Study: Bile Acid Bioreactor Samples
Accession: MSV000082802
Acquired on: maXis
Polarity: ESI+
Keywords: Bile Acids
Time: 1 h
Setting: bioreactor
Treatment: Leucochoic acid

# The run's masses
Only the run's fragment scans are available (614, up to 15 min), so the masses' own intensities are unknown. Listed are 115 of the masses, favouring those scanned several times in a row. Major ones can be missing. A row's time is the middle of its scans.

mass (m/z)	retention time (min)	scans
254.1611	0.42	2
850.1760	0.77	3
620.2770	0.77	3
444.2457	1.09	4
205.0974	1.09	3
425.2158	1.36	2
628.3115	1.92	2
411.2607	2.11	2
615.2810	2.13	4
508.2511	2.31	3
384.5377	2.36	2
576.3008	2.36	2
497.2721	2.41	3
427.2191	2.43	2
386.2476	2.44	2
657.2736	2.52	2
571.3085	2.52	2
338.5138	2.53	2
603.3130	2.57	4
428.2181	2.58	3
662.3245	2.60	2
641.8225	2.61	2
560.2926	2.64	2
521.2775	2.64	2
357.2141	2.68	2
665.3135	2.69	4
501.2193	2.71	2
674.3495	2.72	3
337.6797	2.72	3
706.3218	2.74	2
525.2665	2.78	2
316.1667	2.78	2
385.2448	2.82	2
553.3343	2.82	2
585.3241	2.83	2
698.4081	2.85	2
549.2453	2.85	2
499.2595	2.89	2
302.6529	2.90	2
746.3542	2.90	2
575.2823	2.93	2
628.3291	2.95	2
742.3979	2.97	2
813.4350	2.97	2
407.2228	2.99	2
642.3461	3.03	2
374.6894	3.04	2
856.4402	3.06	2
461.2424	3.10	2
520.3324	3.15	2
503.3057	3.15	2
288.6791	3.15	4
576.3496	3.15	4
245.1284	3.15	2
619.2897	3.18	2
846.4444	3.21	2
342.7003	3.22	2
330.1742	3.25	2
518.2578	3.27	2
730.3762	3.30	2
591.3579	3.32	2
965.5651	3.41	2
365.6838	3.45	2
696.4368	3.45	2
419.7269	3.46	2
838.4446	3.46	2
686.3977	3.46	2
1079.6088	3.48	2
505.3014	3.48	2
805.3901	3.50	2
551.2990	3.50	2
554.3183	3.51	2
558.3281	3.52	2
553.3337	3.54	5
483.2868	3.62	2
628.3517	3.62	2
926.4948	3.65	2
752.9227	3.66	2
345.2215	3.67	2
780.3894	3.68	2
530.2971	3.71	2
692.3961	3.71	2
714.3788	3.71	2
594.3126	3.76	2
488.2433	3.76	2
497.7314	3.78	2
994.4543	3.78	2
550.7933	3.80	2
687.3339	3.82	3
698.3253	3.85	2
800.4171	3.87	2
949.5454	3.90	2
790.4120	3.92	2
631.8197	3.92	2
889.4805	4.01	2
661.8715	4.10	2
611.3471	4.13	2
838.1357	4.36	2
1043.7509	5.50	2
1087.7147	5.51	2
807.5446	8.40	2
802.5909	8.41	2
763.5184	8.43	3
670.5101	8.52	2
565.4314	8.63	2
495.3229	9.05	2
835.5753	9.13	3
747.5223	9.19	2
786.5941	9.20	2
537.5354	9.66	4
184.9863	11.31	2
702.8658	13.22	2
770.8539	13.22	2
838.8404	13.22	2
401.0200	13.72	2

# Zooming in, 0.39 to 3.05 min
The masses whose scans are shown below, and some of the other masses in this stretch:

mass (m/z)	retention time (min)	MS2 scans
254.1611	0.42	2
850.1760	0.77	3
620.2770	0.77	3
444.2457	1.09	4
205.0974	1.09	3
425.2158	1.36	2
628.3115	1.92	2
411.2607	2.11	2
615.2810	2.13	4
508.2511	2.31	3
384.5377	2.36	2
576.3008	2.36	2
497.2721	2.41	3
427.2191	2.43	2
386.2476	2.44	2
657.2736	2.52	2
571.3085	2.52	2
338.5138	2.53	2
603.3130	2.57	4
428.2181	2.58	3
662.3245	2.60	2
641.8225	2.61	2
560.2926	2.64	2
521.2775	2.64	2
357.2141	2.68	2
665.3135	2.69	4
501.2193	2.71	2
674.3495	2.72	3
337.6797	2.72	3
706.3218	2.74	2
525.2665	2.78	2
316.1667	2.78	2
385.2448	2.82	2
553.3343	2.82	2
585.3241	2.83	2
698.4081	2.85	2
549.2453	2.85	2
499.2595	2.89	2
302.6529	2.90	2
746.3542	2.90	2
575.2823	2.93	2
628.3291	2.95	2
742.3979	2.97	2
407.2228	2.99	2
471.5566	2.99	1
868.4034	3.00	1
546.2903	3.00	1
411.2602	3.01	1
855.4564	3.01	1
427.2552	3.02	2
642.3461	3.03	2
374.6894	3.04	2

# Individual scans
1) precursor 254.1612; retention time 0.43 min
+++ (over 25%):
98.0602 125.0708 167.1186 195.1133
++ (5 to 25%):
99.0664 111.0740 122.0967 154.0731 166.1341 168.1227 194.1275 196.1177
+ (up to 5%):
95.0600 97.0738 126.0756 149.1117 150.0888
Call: Tentatively Verpacamide A, NC(N)=NCCCC1NC(=O)C2CCCN2C1=O or a related isomer (C11H19N5O2, [M+H]+).
Fragment ions: 95.0600: C5H7N2+ (loss of C6H13N3O2); 98.0602: C5H8NO+ (loss of C6H12N4O); 122.0967: C8H12N+ (loss of C3H8N4O2); 125.0708: C6H9N2O+ (loss of C5H11N3O); 154.0731: C5H8N5O+ (loss of C6H12O); 166.1341: C9H16N3+ (loss of C2H4N2O2); 167.1186: C9H15N2O+ (loss of C2H5N3O); 194.1275: C10H16N3O+ (loss of CH4N2O); 195.1133: C10H15N2O2+ (loss of CH5N3)

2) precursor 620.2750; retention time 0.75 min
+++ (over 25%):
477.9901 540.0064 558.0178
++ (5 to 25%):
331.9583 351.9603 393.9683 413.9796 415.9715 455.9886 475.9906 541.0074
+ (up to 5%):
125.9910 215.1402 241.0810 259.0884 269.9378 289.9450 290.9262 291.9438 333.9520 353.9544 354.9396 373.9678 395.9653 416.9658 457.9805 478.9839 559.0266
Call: Tentative composition C25H42N5O13+. A better scan would help confirm this. Some main peaks are unassigned, so the spectrum may be mixed.

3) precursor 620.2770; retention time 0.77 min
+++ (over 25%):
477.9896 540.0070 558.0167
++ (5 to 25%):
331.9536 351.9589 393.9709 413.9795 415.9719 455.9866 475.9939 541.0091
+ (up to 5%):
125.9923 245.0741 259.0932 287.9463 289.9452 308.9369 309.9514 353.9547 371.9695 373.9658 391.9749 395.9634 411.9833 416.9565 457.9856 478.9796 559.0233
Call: Tentative composition C25H42N5O13+. A better scan would help confirm this. Some main peaks are unassigned, so the spectrum may be mixed.

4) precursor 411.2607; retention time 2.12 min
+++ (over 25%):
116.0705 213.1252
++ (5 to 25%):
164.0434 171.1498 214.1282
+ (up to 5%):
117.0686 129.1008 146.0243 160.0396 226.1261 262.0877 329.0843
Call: [M+H]+ of C20H34N4O5; probably CC(C)C(N)C(=O)NC(C(=O)N1CCCC1C(=O)N1CCCC1C(=O)O)C(C)C or a near isomer.
Fragment ions: 116.0705: C5H10NO2+; 117.0686: C9H9+; 129.1008: C6H13N2O+; 171.1498: C9H19N2O+

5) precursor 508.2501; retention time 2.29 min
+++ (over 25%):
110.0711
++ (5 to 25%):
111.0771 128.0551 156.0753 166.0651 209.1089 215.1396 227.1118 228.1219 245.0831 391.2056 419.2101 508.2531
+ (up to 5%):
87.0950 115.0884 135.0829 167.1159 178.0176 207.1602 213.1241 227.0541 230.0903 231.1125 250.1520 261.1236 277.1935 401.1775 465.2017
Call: Likely formula C22H33N7O7 ([M+H]+, ion C22H34N7O7+).
Fragment ions: 110.0711: C5H8N3+; 115.0884: C5H11N2O+; 166.0651: C12H8N+; 209.1089: C14H13N2+; 213.1241: C10H17N2O3+; 215.1396: C10H19N2O3+; 231.1125: C13H15N2O2+; 261.1236: C14H17N2O3+; 508.2531: precursor
Possible structures for C22H33N7O7 [M+H]+ (probability): CCC(C)C(NC(=O)CNC(=O)C1CCC(=O)N1)C(=O)NC(Cc1cnc[nH]1)C(=O)NC(C)C(=O)O (in silico): 0.21; other: 0.79

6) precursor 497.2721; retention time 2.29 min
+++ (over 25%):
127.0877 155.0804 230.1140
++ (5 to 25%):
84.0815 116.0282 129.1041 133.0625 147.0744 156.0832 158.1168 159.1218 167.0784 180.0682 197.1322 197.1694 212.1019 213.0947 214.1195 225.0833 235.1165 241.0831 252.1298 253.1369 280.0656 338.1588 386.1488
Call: Tentatively CCC(C)C(NC(=O)C1CCCN1C(=O)CN)C(=O)N1CCCC1C(=O)NC(CC(N)=O)C(=O)O or a related isomer (C22H36N6O7, [M+H]+). Likely class: Polypeptides. A better scan would help confirm this.
Fragment ions: 84.0815: C5H10N+; 127.0877: C6H11N2O+; 133.0625: C4H9N2O3+; 155.0804: C7H11N2O2+; 158.1168: C8H16NO2+; 197.1322: C15H17+; 212.1019: C9H14N3O3+; 214.1195: C9H16N3O3+; 225.0833: C5H13N4O6+; 230.1140: C9H16N3O4+; 252.1298: C7H18N5O5+; 253.1369: C9H21N2O6+; 280.0656: C10H10N5O5+; 338.1588: C17H24NO6+ (loss of C5H13N5O)

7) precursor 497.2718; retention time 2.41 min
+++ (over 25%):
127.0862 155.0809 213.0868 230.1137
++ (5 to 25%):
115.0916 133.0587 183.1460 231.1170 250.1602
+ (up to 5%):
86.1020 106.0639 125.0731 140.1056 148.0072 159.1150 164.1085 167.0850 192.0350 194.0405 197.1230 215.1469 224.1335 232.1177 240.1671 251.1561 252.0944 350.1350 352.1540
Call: Tentatively CCC(C)C(NC(=O)C1CCCN1C(=O)CN)C(=O)N1CCCC1C(=O)NC(CC(N)=O)C(=O)O or a related isomer (C22H36N6O7, [M+H]+).
Fragment ions: 127.0862: C6H11N2O+; 155.0809: C7H11N2O2+; 167.0850: C13H11+; 197.1230: C5H17N4O4+; 230.1137: C9H16N3O4+; 250.1602: C18H20N+; 251.1561: C17H19N2+; 252.0944: C6H14N5O6+

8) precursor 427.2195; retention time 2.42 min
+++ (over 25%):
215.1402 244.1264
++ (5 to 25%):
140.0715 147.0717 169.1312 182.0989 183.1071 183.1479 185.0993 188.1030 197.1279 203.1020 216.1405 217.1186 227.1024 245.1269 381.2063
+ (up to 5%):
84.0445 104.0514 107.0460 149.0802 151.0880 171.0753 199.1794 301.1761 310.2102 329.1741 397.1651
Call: Tentative composition C19H31N4O7+. A better scan would help confirm this.
Fragment ions: 84.0445: C4H6NO+; 107.0460: C2H7N2O3+; 140.0715: C7H10NO2+; 149.0802: C6H13O4+; 151.0880: C8H11N2O+; 171.0753: C7H11N2O3+; 183.1071: C4H15N4O4+; 183.1479: C10H19N2O+; 188.1030: C7H14N3O3+; 197.1279: C10H17N2O2+; 199.1794: C11H23N2O+; 203.1020: C8H15N2O4+; 215.1402: C10H19N2O3+; 216.1405: C14H18NO+; 217.1186: C9H17N2O4+; 227.1024: C10H15N2O4+; 244.1264: C10H18N3O4+ (loss of C9H13NO3); 301.1761: C14H25N2O5+ (loss of C5H6N2O2); 310.2102: C16H28N3O3+ (loss of C3H3NO4)

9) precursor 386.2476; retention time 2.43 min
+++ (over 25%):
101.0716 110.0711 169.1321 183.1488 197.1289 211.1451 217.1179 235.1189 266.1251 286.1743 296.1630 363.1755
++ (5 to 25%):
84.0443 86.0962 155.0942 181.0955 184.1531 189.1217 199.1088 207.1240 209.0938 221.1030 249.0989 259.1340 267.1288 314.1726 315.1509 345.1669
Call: By mass alone: 101.0716 C4H9N2O+, 86.0962 C5H12N+.

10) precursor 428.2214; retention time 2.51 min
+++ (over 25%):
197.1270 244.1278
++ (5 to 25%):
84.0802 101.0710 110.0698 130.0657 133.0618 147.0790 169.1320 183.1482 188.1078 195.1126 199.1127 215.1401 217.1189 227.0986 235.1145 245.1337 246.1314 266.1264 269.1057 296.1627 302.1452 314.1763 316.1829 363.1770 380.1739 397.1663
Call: By mass alone: 101.0710 C4H9N2O+, 84.0802 C5H10N+. Ranked ion formulas (unconfirmed): C20H34N3O5S+ 0.08.

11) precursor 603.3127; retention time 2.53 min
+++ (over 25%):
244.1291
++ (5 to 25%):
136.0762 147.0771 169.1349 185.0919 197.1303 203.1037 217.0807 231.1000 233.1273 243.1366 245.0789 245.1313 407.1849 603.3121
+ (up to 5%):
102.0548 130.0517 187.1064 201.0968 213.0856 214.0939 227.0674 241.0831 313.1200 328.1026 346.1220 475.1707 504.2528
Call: [M+H]+ of C29H42N6O8; probably CC(C)C(N)C(=O)N1CCCC1C(=O)NC(Cc1ccc(O)cc1)C(=O)N1CCCC1C(=O)NC(CCC(N)=O)C(=O)O or a near isomer.
Fragment ions: 136.0762: C8H10NO+; 147.0771: C5H11N2O3+; 169.1349: C9H17N2O+; 185.0919: C8H13N2O3+; 233.1273: C13H17N2O2+; 244.1291: C10H18N3O4+; 603.3121: precursor

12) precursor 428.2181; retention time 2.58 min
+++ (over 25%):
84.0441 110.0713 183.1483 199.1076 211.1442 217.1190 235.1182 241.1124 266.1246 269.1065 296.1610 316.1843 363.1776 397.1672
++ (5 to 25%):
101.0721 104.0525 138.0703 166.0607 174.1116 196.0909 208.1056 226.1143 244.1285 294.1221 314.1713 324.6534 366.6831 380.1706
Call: By mass alone: 101.0721 C4H9N2O+. Ranked ion formulas (unconfirmed): C23H30N3O5+ 0.29.

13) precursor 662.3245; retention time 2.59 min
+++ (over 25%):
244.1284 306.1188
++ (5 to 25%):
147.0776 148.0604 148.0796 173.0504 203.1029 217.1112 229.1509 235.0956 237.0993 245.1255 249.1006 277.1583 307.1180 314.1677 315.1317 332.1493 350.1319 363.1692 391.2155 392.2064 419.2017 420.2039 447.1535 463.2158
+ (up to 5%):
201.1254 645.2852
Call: Likely formula C29H43N9O9 ([M+H]+, ion C29H44N9O9+). A better scan would help confirm this.
Fragment ions: 147.0776: C5H11N2O3+; 277.1583: C20H21O+
Possible structures for C29H43N9O9 [M+H]+ (probability): CC(C)CC(NC(=O)CNC(=O)C(Cc1cnc[nH]1)NC(=O)C1CCC(=O)N1)C(=O)N1CCCC1C(=O)NC(CCC(N)=O)C(=O)O (in silico): 0.11; CCC(C)C(NC(=O)CNC(=O)C(Cc1cnc[nH]1)NC(=O)C1CCC(=O)N1)C(=O)N1CCCC1C(=O)NC(CCC(N)=O)C(=O)O (in silico): 0.08; other: 0.81

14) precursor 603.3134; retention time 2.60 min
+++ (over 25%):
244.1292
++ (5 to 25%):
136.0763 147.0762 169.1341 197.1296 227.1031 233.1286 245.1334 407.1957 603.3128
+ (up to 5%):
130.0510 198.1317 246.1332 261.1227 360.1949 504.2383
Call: [M+H]+ of C29H42N6O8; probably CC(C)C(N)C(=O)N1CCCC1C(=O)NC(Cc1ccc(O)cc1)C(=O)N1CCCC1C(=O)NC(CCC(N)=O)C(=O)O or a near isomer. Likely class: Polypeptides.
Fragment ions: 136.0763: C8H10NO+; 147.0762: C5H11N2O3+; 169.1341: C9H17N2O+; 197.1296: C10H17N2O2+; 233.1286: C13H17N2O2+; 244.1292: C10H18N3O4+; 261.1227: C14H17N2O3+; 603.3128: precursor

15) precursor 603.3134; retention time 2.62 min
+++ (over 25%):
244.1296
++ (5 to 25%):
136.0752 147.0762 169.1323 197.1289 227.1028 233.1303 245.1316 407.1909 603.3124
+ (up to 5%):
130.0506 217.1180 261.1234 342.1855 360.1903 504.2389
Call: [M+H]+ of C29H42N6O8; probably CC(C)C(N)C(=O)N1CCCC1C(=O)NC(Cc1ccc(O)cc1)C(=O)N1CCCC1C(=O)NC(CCC(N)=O)C(=O)O or a near isomer.
Fragment ions: 136.0752: C8H10NO+; 147.0762: C5H11N2O3+; 169.1323: C9H17N2O+; 197.1289: C10H17N2O2+; 244.1296: C10H18N3O4+; 261.1234: C14H17N2O3+; 603.3124: precursor

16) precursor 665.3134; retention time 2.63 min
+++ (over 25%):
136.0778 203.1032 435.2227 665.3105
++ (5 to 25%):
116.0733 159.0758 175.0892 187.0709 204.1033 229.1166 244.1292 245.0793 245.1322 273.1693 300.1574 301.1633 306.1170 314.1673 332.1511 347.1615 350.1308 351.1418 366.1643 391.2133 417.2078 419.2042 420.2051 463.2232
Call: Likely formula C30H44N6O11 ([M+H]+, ion C30H45N6O11+).
Fragment ions: 159.0758: C6H11N2O3+; 204.1033: C12H14NO2+; 244.1292: C10H18N3O4+; 665.3105: precursor

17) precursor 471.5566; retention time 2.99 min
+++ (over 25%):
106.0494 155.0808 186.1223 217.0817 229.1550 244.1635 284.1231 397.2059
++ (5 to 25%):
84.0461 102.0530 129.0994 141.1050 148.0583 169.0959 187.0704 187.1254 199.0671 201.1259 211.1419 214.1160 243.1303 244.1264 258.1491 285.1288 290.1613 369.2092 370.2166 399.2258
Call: By mass alone: 106.0494 C3H8NO3+, 102.0530 C4H8NO2+, 84.0461 C4H6NO+.

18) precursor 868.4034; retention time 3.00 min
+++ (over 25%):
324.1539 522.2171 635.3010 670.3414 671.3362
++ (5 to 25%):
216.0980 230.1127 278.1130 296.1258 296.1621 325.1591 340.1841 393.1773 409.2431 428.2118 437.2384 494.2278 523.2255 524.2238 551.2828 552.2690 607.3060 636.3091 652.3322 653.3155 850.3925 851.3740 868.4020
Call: Tentative composition C37H58N9O15+.
Fragment ions: 850.3925: C37H56N9O14+ (loss of H2O); 851.3740: C37H55N8O15+ (loss of NH3); 868.4020: precursor

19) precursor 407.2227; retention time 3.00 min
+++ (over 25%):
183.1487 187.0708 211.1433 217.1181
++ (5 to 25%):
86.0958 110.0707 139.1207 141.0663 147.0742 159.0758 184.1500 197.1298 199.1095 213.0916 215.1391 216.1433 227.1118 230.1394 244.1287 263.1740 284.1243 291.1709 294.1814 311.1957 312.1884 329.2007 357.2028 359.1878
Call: Tentative composition C18H32N4NaO5+. Another ion of the same compound would help confirm this.
Fragment ions: 86.0958: C5H12N+; 139.1207: C6H16N2Na+; 213.0916: C14H13O2+; 230.1394: C11H20NO4+ (loss of C7H12N3NaO)

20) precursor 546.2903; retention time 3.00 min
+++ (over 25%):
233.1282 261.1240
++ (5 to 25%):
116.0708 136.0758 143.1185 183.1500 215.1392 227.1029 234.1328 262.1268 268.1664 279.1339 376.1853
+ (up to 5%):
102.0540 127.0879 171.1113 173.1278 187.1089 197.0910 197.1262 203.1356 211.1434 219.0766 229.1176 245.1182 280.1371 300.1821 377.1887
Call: Tentatively CC(N)C(=O)NC(C(=O)N1CCCC1C(=O)NC(Cc1ccc(O)cc1)C(=O)N1CCCC1C(=O)O)C(C)C or a related isomer (C27H39N5O7, [M+H]+). Likely class: Polypeptides.
Fragment ions: 116.0708: C5H10NO2+; 136.0758: C8H10NO+; 143.1185: C7H15N2O+; 183.1500: C10H19N2O+; 197.0910: C9H13N2O3+; 215.1392: C10H19N2O3+; 219.0766: C11H11N2O3+; 227.1029: C10H15N2O4+; 233.1282: C13H17N2O2+; 261.1240: C14H17N2O3+; 279.1339: C14H19N2O4+

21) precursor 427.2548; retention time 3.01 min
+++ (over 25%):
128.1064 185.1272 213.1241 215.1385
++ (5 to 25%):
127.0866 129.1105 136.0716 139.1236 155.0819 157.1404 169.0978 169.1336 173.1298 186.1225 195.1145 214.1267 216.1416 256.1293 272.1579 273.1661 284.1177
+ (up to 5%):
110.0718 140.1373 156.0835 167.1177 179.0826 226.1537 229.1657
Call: Likely formula C20H34N4O6 ([M+H]+, ion C20H35N4O6+). A better scan would help confirm this.
Fragment ions: 110.0718: C5H8N3+; 127.0866: C6H11N2O+; 128.1064: C7H14NO+; 136.0716: C3H10N3O3+; 139.1236: C8H15N2+; 155.0819: C7H11N2O2+; 167.1177: C9H15N2O+; 169.0978: C8H13N2O2+; 169.1336: C9H17N2O+; 173.1298: C8H17N2O2+; 179.0826: C9H11N2O2+; 185.1272: C9H17N2O2+; 186.1225: C8H16N3O2+; 213.1241: C10H17N2O3+; 215.1385: C10H19N2O3+; 226.1537: C11H20N3O2+; 229.1657: C10H21N4O2+ (loss of C10H14O4); 256.1293: C11H18N3O4+ (loss of C9H17NO2); 272.1579: C12H22N3O4+ (loss of C8H13NO2)

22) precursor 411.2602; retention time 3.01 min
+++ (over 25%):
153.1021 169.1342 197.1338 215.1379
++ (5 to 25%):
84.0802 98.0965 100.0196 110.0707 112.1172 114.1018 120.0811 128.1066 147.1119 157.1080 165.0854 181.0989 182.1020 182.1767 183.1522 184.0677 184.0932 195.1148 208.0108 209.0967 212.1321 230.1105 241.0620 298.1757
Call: Tentative composition C20H35N4O5+. A better scan would help confirm this.
Fragment ions: 84.0802: C5H10N+; 98.0965: C6H12N+; 110.0707: C5H8N3+; 114.1018: C5H12N3+; 120.0811: C8H10N+; 128.1066: C7H14NO+; 147.1119: C6H15N2O2+; 153.1021: C8H13N2O+; 157.1080: C6H13N4O+; 165.0854: C5H13N2O4+; 169.1342: C9H17N2O+; 184.0932: C4H14N3O5+; 197.1338: C15H17+; 209.0967: C15H13O+; 215.1379: C10H19N2O3+ (loss of C10H16N2O2); 298.1757: C14H24N3O4+ (loss of C6H11NO)

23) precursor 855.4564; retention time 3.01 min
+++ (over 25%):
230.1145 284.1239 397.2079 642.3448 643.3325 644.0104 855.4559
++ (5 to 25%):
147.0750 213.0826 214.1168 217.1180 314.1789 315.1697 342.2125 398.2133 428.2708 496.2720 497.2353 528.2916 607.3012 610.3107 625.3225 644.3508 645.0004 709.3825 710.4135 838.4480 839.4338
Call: By mass alone: 147.0750 C5H11N2O3+.

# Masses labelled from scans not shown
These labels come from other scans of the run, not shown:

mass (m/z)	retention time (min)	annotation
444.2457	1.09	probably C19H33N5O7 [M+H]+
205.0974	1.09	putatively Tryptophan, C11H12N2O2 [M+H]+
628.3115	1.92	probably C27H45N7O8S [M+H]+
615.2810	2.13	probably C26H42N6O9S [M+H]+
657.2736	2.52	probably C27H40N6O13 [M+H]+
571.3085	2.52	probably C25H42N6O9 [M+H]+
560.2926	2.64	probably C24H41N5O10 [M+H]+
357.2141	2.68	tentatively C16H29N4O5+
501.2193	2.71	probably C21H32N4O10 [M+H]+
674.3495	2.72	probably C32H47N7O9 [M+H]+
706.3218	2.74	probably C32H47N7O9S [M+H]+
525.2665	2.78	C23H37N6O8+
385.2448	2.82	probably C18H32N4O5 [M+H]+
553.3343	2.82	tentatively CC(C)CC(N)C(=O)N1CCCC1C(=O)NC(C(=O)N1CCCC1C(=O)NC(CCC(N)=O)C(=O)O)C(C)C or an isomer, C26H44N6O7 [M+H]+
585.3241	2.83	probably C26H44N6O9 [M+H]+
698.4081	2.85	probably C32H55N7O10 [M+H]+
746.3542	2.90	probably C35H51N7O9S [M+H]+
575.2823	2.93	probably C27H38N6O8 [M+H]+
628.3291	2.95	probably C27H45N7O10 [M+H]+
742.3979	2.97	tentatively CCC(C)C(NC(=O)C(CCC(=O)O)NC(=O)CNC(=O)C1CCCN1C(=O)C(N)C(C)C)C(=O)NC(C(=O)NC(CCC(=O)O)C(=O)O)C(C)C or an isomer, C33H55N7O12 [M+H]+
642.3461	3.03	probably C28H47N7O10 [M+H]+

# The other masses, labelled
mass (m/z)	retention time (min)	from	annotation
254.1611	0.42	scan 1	tentatively Verpacamide A or an isomer, C11H19N5O2 [M+H]+
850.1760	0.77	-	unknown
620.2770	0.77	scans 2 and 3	tentatively C25H42N5O13+ (the spectrum may be mixed)
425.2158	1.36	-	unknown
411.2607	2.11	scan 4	likely CC(C)C(N)C(=O)NC(C(=O)N1CCCC1C(=O)N1CCCC1C(=O)O)C(C)C or an isomer, C20H34N4O5 [M+H]+
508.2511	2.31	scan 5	probably C22H33N7O7 [M+H]+
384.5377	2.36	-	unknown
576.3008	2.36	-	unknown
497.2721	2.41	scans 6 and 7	tentatively CCC(C)C(NC(=O)C1CCCN1C(=O)CN)C(=O)N1CCCC1C(=O)NC(CC(N)=O)C(=O)O or an isomer, C22H36N6O7 [M+H]+
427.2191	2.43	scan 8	tentatively C19H31N4O7+
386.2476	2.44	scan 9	unknown
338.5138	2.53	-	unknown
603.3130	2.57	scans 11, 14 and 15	likely CC(C)C(N)C(=O)N1CCCC1C(=O)NC(Cc1ccc(O)cc1)C(=O)N1CCCC1C(=O)NC(CCC(N)=O)C(=O)O or an isomer, C29H42N6O8 [M+H]+
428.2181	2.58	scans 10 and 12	unknown
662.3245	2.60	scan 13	probably C29H43N9O9 [M+H]+
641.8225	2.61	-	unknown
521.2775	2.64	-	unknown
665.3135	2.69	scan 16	probably C30H44N6O11 [M+H]+
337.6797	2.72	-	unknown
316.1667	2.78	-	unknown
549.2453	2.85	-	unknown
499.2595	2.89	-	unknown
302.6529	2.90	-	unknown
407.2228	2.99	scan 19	tentatively C18H32N4NaO5+
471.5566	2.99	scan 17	unknown
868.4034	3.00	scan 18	tentatively C37H58N9O15+
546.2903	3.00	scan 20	tentatively CC(N)C(=O)NC(C(=O)N1CCCC1C(=O)NC(Cc1ccc(O)cc1)C(=O)N1CCCC1C(=O)O)C(C)C or an isomer, C27H39N5O7 [M+H]+
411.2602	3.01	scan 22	tentatively C20H35N4O5+
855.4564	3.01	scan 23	unknown
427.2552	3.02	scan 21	probably C20H34N4O6 [M+H]+
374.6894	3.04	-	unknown